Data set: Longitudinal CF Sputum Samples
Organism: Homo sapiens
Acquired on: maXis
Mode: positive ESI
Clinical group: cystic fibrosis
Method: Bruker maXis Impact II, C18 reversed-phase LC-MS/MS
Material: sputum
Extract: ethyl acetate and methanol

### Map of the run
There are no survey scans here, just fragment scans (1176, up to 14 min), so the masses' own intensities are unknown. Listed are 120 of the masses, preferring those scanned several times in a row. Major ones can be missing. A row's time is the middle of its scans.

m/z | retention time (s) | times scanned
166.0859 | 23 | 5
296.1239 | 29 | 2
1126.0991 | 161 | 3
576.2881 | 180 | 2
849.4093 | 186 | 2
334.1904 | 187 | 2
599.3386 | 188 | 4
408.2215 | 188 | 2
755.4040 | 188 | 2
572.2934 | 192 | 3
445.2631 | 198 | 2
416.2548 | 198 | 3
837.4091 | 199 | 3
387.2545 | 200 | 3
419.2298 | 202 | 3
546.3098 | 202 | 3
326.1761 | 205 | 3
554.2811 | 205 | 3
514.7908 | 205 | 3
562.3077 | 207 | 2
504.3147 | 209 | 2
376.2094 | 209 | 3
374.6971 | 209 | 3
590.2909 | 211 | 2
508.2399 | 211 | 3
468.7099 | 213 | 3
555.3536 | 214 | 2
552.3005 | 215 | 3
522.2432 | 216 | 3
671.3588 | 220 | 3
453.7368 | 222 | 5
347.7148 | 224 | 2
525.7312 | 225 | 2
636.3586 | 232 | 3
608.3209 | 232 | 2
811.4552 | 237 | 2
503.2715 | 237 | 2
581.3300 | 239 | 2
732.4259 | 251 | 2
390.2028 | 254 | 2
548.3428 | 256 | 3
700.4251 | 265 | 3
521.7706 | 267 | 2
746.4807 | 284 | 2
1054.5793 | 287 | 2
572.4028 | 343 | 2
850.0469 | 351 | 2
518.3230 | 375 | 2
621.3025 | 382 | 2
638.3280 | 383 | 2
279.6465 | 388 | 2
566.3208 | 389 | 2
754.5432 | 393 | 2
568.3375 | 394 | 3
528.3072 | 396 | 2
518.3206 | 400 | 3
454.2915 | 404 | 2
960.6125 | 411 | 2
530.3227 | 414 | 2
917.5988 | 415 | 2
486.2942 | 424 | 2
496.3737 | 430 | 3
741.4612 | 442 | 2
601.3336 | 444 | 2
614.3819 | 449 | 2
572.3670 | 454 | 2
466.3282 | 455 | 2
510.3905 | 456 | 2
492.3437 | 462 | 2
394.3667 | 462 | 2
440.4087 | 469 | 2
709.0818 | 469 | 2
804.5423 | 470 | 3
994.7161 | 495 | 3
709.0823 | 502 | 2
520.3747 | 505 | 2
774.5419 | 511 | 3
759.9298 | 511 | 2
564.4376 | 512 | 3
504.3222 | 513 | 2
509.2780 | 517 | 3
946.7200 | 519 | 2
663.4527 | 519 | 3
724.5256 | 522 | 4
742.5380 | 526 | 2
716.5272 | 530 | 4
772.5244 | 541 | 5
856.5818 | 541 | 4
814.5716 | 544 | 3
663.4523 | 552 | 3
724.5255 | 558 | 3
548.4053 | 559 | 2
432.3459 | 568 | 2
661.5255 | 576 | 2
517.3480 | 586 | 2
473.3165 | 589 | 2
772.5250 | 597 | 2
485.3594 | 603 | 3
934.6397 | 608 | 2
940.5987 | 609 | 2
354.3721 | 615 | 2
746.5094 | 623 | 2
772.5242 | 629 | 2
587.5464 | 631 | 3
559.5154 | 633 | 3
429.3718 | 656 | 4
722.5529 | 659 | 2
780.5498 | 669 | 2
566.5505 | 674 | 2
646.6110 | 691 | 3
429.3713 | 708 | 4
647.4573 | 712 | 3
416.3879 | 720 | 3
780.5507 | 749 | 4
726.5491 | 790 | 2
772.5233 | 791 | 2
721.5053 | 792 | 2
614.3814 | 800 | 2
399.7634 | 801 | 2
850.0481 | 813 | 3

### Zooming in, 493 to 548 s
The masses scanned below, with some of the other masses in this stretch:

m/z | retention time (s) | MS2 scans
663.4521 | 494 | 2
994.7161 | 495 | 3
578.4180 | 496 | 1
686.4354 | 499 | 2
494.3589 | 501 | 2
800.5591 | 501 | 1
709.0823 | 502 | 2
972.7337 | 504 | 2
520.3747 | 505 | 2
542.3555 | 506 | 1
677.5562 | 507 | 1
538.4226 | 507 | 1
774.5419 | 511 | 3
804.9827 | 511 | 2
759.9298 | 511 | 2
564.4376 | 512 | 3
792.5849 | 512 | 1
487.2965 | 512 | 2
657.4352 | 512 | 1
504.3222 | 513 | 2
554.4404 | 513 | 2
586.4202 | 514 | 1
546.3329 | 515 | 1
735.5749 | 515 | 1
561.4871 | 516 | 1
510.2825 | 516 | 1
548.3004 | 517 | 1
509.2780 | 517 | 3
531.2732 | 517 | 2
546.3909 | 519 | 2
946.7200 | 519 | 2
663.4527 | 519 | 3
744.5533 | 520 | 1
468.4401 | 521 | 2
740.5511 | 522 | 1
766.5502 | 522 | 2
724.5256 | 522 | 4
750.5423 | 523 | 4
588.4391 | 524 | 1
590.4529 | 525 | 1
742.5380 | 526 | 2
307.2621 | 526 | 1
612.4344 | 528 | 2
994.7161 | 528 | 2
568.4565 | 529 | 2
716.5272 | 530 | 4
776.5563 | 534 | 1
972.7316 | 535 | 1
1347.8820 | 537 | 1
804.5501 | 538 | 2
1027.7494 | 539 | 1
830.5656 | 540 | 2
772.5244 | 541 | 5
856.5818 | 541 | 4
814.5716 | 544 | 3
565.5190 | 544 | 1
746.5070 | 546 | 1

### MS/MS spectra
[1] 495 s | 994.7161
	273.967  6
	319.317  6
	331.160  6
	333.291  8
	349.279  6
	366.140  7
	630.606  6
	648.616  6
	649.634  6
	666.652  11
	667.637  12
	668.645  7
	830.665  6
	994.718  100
Likely the lipid Hex2Cer 42:2;O2 (C54H101NO13, [M+Na]+). Another ion of the same compound would help confirm this.
Peaks: 994.718 C54H101NNaO13+ (precursor); 830.665 C45H93NNaO10+; 668.645 C46H84O2+•; 648.616 C44H81NaO+•; 331.160 C12H27O10+

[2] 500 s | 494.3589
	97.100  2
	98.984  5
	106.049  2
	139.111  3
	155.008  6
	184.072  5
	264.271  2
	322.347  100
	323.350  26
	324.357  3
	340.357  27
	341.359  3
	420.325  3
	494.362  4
[M+H]+ of LPE O-20:1, C25H52NO6P.
Peaks: 494.362 C25H53NO6P+ (precursor); 340.357 C22H46NO+; 322.347 C22H44N+; 184.072 C5H15NO4P+; 98.984 H4O4P+

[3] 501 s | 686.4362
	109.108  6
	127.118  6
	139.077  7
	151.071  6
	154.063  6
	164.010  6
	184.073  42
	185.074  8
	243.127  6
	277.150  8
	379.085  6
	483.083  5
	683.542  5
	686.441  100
Tentatively the lipid PS 30:2 (C36H66NO10P, [M+H-H2O]+).
Peaks: 686.441 C36H65NO9P+ (precursor); 184.073 C5H15NO4P+; 164.010 C4H7NO4P+; 154.063 C4H13NO3P+

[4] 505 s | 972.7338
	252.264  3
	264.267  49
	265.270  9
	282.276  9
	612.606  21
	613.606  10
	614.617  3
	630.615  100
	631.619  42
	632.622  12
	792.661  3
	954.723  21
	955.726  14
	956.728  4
Likely formula C54H101NO13 ([M+H]+, ion C54H102NO13+). Likely class: Sphingolipids.
Peaks: 955.726 C54H101NO12+•; 954.723 C54H100NO12+ (loss of H2O); 630.615 C42H80NO2+; 612.606 C42H78NO+; 264.267 C18H34N+

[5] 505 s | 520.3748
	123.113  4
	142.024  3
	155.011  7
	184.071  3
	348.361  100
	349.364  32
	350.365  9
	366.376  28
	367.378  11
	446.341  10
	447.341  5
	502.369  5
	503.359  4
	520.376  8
Likely the lipid LPE O-22:2 (C27H54NO6P, [M+H]+). A better scan would help confirm this.
Peaks: 520.376 C27H55NO6P+ (precursor); 348.361 C24H46N+; 155.011 C3H8O5P+

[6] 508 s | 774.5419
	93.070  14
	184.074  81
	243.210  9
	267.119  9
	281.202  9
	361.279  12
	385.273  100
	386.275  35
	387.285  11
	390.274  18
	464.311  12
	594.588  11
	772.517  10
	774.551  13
Composition C45H77NO7P+; not identified further. Likely class: Glycerophospholipids.
Peaks: 464.311 C23H47NO6P+; 390.274 C24H38O4+•; 385.273 C25H37O3+; 243.210 C18H27+; 184.074 C5H15NO4P+; 93.070 C7H9+

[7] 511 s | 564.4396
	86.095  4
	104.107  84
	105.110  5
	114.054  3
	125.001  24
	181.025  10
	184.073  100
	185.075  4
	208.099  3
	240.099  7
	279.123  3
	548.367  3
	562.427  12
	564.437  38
Tentatively the lipid LPC O-22:1 (C30H62NO6P, [M+H]+).
Peaks: 564.437 C30H63NO6P+ (precursor); 240.099 C8H19NO5P+; 184.073 C5H15NO4P+; 181.025 C5H10O5P+; 104.107 C5H14NO+

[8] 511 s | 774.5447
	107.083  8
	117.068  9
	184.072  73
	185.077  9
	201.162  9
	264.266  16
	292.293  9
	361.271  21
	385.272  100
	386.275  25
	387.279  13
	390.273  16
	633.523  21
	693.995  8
Composition C45H77NO7P+; not identified further. Likely class: Glycerophospholipids. A better scan would help confirm this.
Peaks: 633.523 C43H69O3+; 385.272 C25H37O3+; 201.162 C15H21+

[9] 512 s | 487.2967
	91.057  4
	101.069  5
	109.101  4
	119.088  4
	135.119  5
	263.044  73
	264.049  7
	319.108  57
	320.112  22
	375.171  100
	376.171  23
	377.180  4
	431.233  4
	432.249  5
Likely formula C29H43O4P ([M+H]+, ion C29H44O4P+). A better scan would help confirm this.
Peaks: 431.233 C25H36O4P+ (loss of C4H8); 375.171 C21H28O4P+; 319.108 C17H20O4P+
Chance of each structure for C29H43O4P [M+H]+: CC(C)(C)c1cc2c(c(C(C)(C)C)c1)OP(=O)(O)Oc1c(cc(C(C)(C)C)cc1C(C)(C)C)C2 (43%); CC(C)(C)c1ccc2c(C(C)(C)C)c1Cc1c(C(C)(C)C)ccc(c1C(C)(C)C)OP(=O)(O)O2 (3%); COP1(=O)Oc2c(cc(C(C)(C)C)cc2C(C)(C)C)-c2cc(C(C)(C)C)cc(C(C)(C)C)c2O1 (3%); CC(C)(C)c1cc2c(c(C(C)(C)C)c1)Cc1c(cc(C(C)(C)C)cc1C(C)(C)C)OP(=O)(O)O2 (3%); not listed (48%)

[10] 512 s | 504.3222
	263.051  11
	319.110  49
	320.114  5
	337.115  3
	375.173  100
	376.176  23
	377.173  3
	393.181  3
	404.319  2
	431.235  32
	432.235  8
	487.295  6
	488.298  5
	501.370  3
Appears at about the same time as scan 9, and together they fit one molecule, C29H43O4P, as [M+H]+ there and [M+NH4]+ here. That would make the ion C29H47NO4P+.

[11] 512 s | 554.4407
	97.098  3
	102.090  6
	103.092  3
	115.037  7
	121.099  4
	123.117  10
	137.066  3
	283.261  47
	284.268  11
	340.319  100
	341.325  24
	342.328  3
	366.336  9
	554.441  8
Composition C32H60NO6+; not identified further. Likely class: Fatty Acyls. A better scan would help confirm this.
Peaks: 554.441 C32H60NO6+ (precursor); 366.336 C23H44NO2+; 340.319 C21H42NO2+; 123.117 C9H15+; 102.090 C5H12NO+

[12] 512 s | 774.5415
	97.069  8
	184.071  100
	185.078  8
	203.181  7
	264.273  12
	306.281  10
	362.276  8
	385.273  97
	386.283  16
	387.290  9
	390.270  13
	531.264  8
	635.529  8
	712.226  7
Composition C45H77NO7P+; not identified further.

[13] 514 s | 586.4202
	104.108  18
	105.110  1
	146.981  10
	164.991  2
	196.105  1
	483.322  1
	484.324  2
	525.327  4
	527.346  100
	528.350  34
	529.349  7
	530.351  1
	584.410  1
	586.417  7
Elutes with scan 7, and the two masses fit one molecule, C30H62NO6P, as [M+H]+ there and [M+Na]+ here. Likely the lipid LPC O-22:1 (C30H62NO6P, [M+Na]+).
Peaks: 527.346 C27H53NaO6P+ (loss of C3H9N); 146.981 C2H5NaO4P+

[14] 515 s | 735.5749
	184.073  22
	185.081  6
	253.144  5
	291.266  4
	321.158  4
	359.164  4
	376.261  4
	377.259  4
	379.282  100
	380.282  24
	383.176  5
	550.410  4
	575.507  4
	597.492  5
Ion formula probably C42H80NaO8+. A better scan would help confirm this.

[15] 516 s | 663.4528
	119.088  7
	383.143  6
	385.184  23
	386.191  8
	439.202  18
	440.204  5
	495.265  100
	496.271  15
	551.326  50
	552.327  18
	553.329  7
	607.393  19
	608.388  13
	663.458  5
[M+H]+ of C42H63O4P; probably Tris(2,4-di-tert-butylphenyl)phosphate, CC(C)(C)c1ccc(OP(=O)(Oc2ccc(C(C)(C)C)cc2C(C)(C)C)Oc2ccc(C(C)(C)C)cc2C(C)(C)C)c(C(C)(C)C)c1 or a near isomer. Likely class: Organic phosphoric acids and derivatives.
Peaks: 663.458 C42H64O4P+ (precursor); 551.326 C34H48O4P+; 495.265 C30H40O4P+; 439.202 C26H32O4P+
Chance of each structure for C42H63O4P [M+H]+: Tris(2,4-di-tert-butylphenyl)phosphate, CC(C)(C)c1ccc(OP(=O)(Oc2ccc(C(C)(C)C)cc2C(C)(C)C)Oc2ccc(C(C)(C)C)cc2C(C)(C)C)c(C(C)(C)C)c1 (40%); not listed (60%)

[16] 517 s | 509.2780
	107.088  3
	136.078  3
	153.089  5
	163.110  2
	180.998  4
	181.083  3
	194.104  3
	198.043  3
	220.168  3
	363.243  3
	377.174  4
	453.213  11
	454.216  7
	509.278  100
Comes out with scan 9, and the two masses fit one molecule, C29H43O4P, as [M+H]+ there and [M+Na]+ here. The ion is then C29H43NaO4P+.

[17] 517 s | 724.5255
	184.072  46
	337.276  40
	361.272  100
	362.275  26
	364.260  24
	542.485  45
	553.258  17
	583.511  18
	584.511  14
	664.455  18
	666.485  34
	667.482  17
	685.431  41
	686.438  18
Composition C41H75NO7P+; not identified further. Likely class: Glycerophospholipids.
Peaks: 666.485 C38H69NO6P+ (loss of C3H6O); 364.260 C18H39NO4P+; 361.272 C23H37O3+; 337.276 C24H35N+•; 184.072 C5H15NO4P+

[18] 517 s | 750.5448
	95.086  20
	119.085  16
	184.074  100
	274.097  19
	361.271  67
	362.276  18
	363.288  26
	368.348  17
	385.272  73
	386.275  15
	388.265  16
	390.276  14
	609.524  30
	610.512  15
Mass differences fit C2H8NO4P to 609.524. Fragments with one fitting formula: 119.085 C9H11+, 95.086 C7H11+.

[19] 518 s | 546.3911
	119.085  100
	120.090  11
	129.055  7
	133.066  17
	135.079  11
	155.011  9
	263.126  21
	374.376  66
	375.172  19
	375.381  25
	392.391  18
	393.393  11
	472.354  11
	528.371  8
Fragments with one fitting formula: 129.055 C6H9O3+, 119.085 C9H11+.

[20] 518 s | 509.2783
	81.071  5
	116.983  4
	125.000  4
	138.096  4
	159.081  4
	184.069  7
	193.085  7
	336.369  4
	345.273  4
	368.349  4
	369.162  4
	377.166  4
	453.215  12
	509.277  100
Comes out with scan 9, and the two masses fit one molecule, C29H43O4P, as [M+H]+ there and [M+Na]+ here. From this scan alone: Mass differences fit C4H8 to 453.215.

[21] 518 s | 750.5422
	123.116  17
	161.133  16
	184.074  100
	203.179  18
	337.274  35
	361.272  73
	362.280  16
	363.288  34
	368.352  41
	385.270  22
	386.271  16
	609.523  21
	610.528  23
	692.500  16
Ion formula probably C43H77NO7P+. Likely class: Glycerophospholipids.
Peaks: 692.500 C40H71NO6P+ (loss of C3H6O); 610.528 C37H73NO3P+; 609.523 C41H69O3+; 385.270 C18H42O6P+; 368.352 C23H46NO2+; 363.288 C23H39O3+; 362.280 C19H41NO3P+; 361.272 C23H37O3+; 203.179 C15H23+; 161.133 C12H17+; 123.116 C9H15+

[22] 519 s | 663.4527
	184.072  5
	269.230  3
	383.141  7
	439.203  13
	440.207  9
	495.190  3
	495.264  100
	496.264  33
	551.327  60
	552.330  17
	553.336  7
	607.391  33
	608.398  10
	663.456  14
Putatively Tris(2,4-di-tert-butylphenyl)phosphate (C42H63O4P, [M+H]+): CC(C)(C)c1ccc(OP(=O)(Oc2ccc(C(C)(C)C)cc2C(C)(C)C)Oc2ccc(C(C)(C)C)cc2C(C)(C)C)c(C(C)(C)C)c1. Belongs to Organic acids and derivatives > Organic phosphoric acids and derivatives.
Peaks: 663.456 C42H64O4P+ (precursor); 607.391 C38H56O4P+ (loss of C4H8); 551.327 C34H48O4P+; 495.264 C30H40O4P+; 439.203 C26H32O4P+

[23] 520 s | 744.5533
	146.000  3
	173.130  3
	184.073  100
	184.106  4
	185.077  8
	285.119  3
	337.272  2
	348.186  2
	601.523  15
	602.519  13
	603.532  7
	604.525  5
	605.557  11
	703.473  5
Composition C41H79NO8P+; not identified further. Likely class: Glycerophospholipids.
Peaks: 603.532 C39H71O4+; 184.073 C5H15NO4P+

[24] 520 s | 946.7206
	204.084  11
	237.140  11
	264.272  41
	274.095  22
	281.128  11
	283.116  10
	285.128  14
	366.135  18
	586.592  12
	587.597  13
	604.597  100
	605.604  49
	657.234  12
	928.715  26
Composition C52H100NO13+; not identified further. A better scan would help confirm this.

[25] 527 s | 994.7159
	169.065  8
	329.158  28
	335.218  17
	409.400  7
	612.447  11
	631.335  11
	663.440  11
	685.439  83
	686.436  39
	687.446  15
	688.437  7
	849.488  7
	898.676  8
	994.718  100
Tentatively the lipid Hex2Cer 42:2;O2 (C54H101NO13, [M+Na]+). Another ion of the same compound would help confirm this.
Peaks: 994.718 C54H101NNaO13+ (precursor); 898.676 C54H92NO9+; 685.439 C36H63NO11+•; 612.447 C34H62NO8+; 335.218 C18H32NaO4+; 329.158 C16H25O7+; 169.065 C12H9O+

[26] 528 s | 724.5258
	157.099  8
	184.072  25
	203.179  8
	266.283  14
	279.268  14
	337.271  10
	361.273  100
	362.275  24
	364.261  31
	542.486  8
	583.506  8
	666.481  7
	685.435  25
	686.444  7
Composition C41H75NO7P+; not identified further. Likely class: Glycerophospholipids.
Peaks: 583.506 C39H67O3+; 364.261 C18H39NO4P+; 361.273 C23H37O3+; 279.268 C19H35O+; 266.283 C18H36N+; 203.179 C15H23+; 184.072 C5H15NO4P+

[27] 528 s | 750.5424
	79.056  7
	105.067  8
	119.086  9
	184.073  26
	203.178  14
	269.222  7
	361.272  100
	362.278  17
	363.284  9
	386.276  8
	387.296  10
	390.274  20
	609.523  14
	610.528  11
Composition C43H77NO7P+; not identified further. Likely class: Glycerophospholipids.
Peaks: 610.528 C37H73NO3P+; 609.523 C41H69O3+; 361.272 C23H37O3+; 203.178 C15H23+; 184.073 C5H15NO4P+; 119.086 C9H11+

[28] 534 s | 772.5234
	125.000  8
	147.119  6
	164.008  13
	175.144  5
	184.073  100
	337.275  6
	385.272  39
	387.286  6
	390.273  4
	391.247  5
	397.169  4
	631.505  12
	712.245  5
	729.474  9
Ion formula probably C45H75NO7P+. A better scan would help confirm this.
Peaks: 385.272 C25H37O3+; 184.073 C5H15NO4P+

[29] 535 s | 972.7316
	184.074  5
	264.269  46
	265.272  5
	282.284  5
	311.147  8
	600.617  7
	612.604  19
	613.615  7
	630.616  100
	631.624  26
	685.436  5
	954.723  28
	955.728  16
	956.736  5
Likely formula C54H101NO13 ([M+H]+, ion C54H102NO13+). Likely class: Sphingolipids.
Peaks: 955.728 C54H101NO12+•; 954.723 C54H100NO12+ (loss of H2O); 630.616 C42H80NO2+

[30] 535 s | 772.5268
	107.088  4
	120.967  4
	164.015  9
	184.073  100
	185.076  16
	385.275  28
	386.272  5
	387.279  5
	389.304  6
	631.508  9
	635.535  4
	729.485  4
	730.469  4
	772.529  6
Ion formula probably C45H75NO7P+. A better scan would help confirm this.
Peaks: 772.529 C45H75NO7P+ (precursor); 729.485 C43H70O7P+ (loss of C2H5N); 631.508 C43H67O3+; 389.304 C25H41O3+; 385.275 C28H35N+•; 184.073 C5H15NO4P+

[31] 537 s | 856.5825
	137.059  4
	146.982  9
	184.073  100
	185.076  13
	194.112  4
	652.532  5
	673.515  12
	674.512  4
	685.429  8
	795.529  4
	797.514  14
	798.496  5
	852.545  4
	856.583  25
[M+H]+ of PC 42:9, C50H82NO8P.
Peaks: 856.583 C50H83NO8P+ (precursor); 184.073 C5H15NO4P+

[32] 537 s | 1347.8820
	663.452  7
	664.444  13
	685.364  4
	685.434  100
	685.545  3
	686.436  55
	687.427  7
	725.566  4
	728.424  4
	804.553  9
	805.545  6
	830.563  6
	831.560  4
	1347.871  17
Ion formula probably C84H126NaO8P2+. Another ion of the same compound would help confirm this. Much of the strong signal is not assigned to this ion.

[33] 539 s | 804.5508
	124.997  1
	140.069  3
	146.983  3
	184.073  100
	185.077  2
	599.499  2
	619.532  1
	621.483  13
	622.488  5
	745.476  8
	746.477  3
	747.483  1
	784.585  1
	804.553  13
[M+H]+ of PC 38:7, C46H78NO8P.
Peaks: 804.553 C46H79NO8P+ (precursor); 745.476 C43H70O8P+ (loss of C3H9N); 621.483 C34H70O7P+; 184.073 C5H15NO4P+

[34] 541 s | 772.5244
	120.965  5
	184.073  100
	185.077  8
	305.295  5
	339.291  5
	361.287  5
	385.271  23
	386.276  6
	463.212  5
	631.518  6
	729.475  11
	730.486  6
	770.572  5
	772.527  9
Composition C43H76NNaO7P+; not identified further. Likely class: Glycerophospholipids. Another ion of the same compound would help confirm this.

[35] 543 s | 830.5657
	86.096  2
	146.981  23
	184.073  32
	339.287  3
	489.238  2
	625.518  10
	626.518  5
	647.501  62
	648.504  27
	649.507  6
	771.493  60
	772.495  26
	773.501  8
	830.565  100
[M+Na]+ of PC 38:5, C46H82NO8P.
Peaks: 830.565 C46H82NNaO8P+ (precursor); 771.493 C43H73NaO8P+ (loss of C3H9N); 625.518 C41H69O4+; 339.287 C19H40NaO3+; 146.981 C2H5NaO4P+

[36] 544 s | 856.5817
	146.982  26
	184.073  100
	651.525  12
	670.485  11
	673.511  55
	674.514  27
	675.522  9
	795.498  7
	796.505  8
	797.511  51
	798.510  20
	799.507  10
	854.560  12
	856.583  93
Composition C48H84NNaO8P+; not identified further. Likely class: Glycerophospholipids.

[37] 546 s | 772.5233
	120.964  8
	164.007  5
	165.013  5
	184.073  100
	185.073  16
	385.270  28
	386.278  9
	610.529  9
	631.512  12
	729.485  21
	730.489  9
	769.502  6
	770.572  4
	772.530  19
Ion formula probably C45H75NO7P+. A better scan would help confirm this.
Peaks: 772.530 C45H75NO7P+ (precursor); 729.485 C43H70O7P+ (loss of C2H5N); 385.270 C18H42O6P+; 184.073 C5H15NO4P+

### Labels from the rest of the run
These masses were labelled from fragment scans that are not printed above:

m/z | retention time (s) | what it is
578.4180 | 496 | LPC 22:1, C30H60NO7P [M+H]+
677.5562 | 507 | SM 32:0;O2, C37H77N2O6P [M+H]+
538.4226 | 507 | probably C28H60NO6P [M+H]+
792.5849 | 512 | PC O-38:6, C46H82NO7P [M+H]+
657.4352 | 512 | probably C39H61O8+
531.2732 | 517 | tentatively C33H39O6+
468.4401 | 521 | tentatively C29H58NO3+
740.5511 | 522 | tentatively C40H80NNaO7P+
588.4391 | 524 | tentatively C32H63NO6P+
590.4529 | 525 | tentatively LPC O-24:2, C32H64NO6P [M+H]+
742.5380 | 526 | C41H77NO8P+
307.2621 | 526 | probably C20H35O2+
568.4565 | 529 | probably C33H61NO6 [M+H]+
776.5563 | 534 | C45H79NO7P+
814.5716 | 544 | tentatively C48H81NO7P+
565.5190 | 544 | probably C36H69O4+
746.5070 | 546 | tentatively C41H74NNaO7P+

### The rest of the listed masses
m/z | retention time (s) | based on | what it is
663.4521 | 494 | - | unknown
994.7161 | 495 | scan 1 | likely Hex2Cer 42:2;O2, C54H101NO13 [M+Na]+
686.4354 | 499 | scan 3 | tentatively PS 30:2, C36H66NO10P [M+H-H2O]+
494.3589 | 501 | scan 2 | LPE O-20:1, C25H52NO6P [M+H]+
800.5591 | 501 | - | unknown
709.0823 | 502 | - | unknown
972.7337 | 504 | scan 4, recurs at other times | probably C54H101NO13 [M+H]+ (perhaps background, or a peak's tail)
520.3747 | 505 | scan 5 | likely LPE O-22:2, C27H54NO6P [M+H]+
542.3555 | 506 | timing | probably [M+Na]+ of the molecule that gives 520.3747 (likely LPE O-22:2)
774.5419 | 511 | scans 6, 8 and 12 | C45H77NO7P+
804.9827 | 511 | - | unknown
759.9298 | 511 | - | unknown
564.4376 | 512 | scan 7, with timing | probably [M+H]+ of the molecule that gives 586.4202 (likely LPC O-22:1)
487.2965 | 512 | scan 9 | probably C29H43O4P [M+H]+
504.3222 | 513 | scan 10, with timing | probably [M+NH4]+ of the molecule that gives 487.2965 (C29H43O4P)
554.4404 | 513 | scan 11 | probably C32H60NO6+
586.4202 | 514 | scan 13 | likely LPC O-22:1, C30H62NO6P [M+Na]+
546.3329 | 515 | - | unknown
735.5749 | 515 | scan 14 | tentatively C42H80NaO8+
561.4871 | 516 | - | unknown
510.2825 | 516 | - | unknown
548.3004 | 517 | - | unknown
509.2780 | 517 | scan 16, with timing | probably [M+Na]+ of the molecule that gives 487.2965 (C29H43O4P)
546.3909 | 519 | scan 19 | unknown
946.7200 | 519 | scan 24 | probably C52H100NO13+
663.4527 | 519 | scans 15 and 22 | likely Tris(2,4-di-tert-butylphenyl)phosphate or an isomer, C42H63O4P [M+H]+, usually a lab contaminant
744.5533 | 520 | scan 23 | C41H79NO8P+
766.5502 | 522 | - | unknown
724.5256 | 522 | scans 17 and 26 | C41H75NO7P+
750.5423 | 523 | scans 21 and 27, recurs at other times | tentatively C43H77NO7P+ (perhaps background, or a peak's tail)
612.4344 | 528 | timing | probably [M+Na]+ of the molecule that gives 590.4529 (tentatively LPC O-24:2)
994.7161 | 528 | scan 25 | tentatively Hex2Cer 42:2;O2, C54H101NO13 [M+Na]+
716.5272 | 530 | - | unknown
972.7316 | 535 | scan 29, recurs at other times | probably C54H101NO13 [M+H]+ (perhaps background, or a peak's tail)
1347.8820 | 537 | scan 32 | tentatively C84H126NaO8P2+ (the spectrum may be mixed)
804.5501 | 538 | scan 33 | PC 38:7, C46H78NO8P [M+H]+
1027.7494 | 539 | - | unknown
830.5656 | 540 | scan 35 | PC 38:5, C46H82NO8P [M+Na]+
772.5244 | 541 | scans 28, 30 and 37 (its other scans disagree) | tentatively C45H75NO7P+
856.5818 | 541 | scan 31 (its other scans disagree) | PC 42:9, C50H82NO8P [M+H]+

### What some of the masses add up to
- At 505 s, 2 masses probably come from one molecule, likely LPE O-22:2 (C27H54NO6P): 520.3747 [M+H]+ and 542.3555 [M+Na]+.
- At 512 s, 3 masses probably come from one molecule, C29H43O4P: 487.2965 [M+H]+, 509.2780 [M+Na]+ and 504.3222 [M+NH4]+.
- At 514 s, 2 masses probably come from one molecule, likely LPC O-22:1 (C30H62NO6P): 586.4202 [M+Na]+ and 564.4376 [M+H]+.
- At 525 s, 2 masses probably come from one molecule, tentatively LPC O-24:2 (C32H64NO6P): 590.4529 [M+H]+ and 612.4344 [M+Na]+.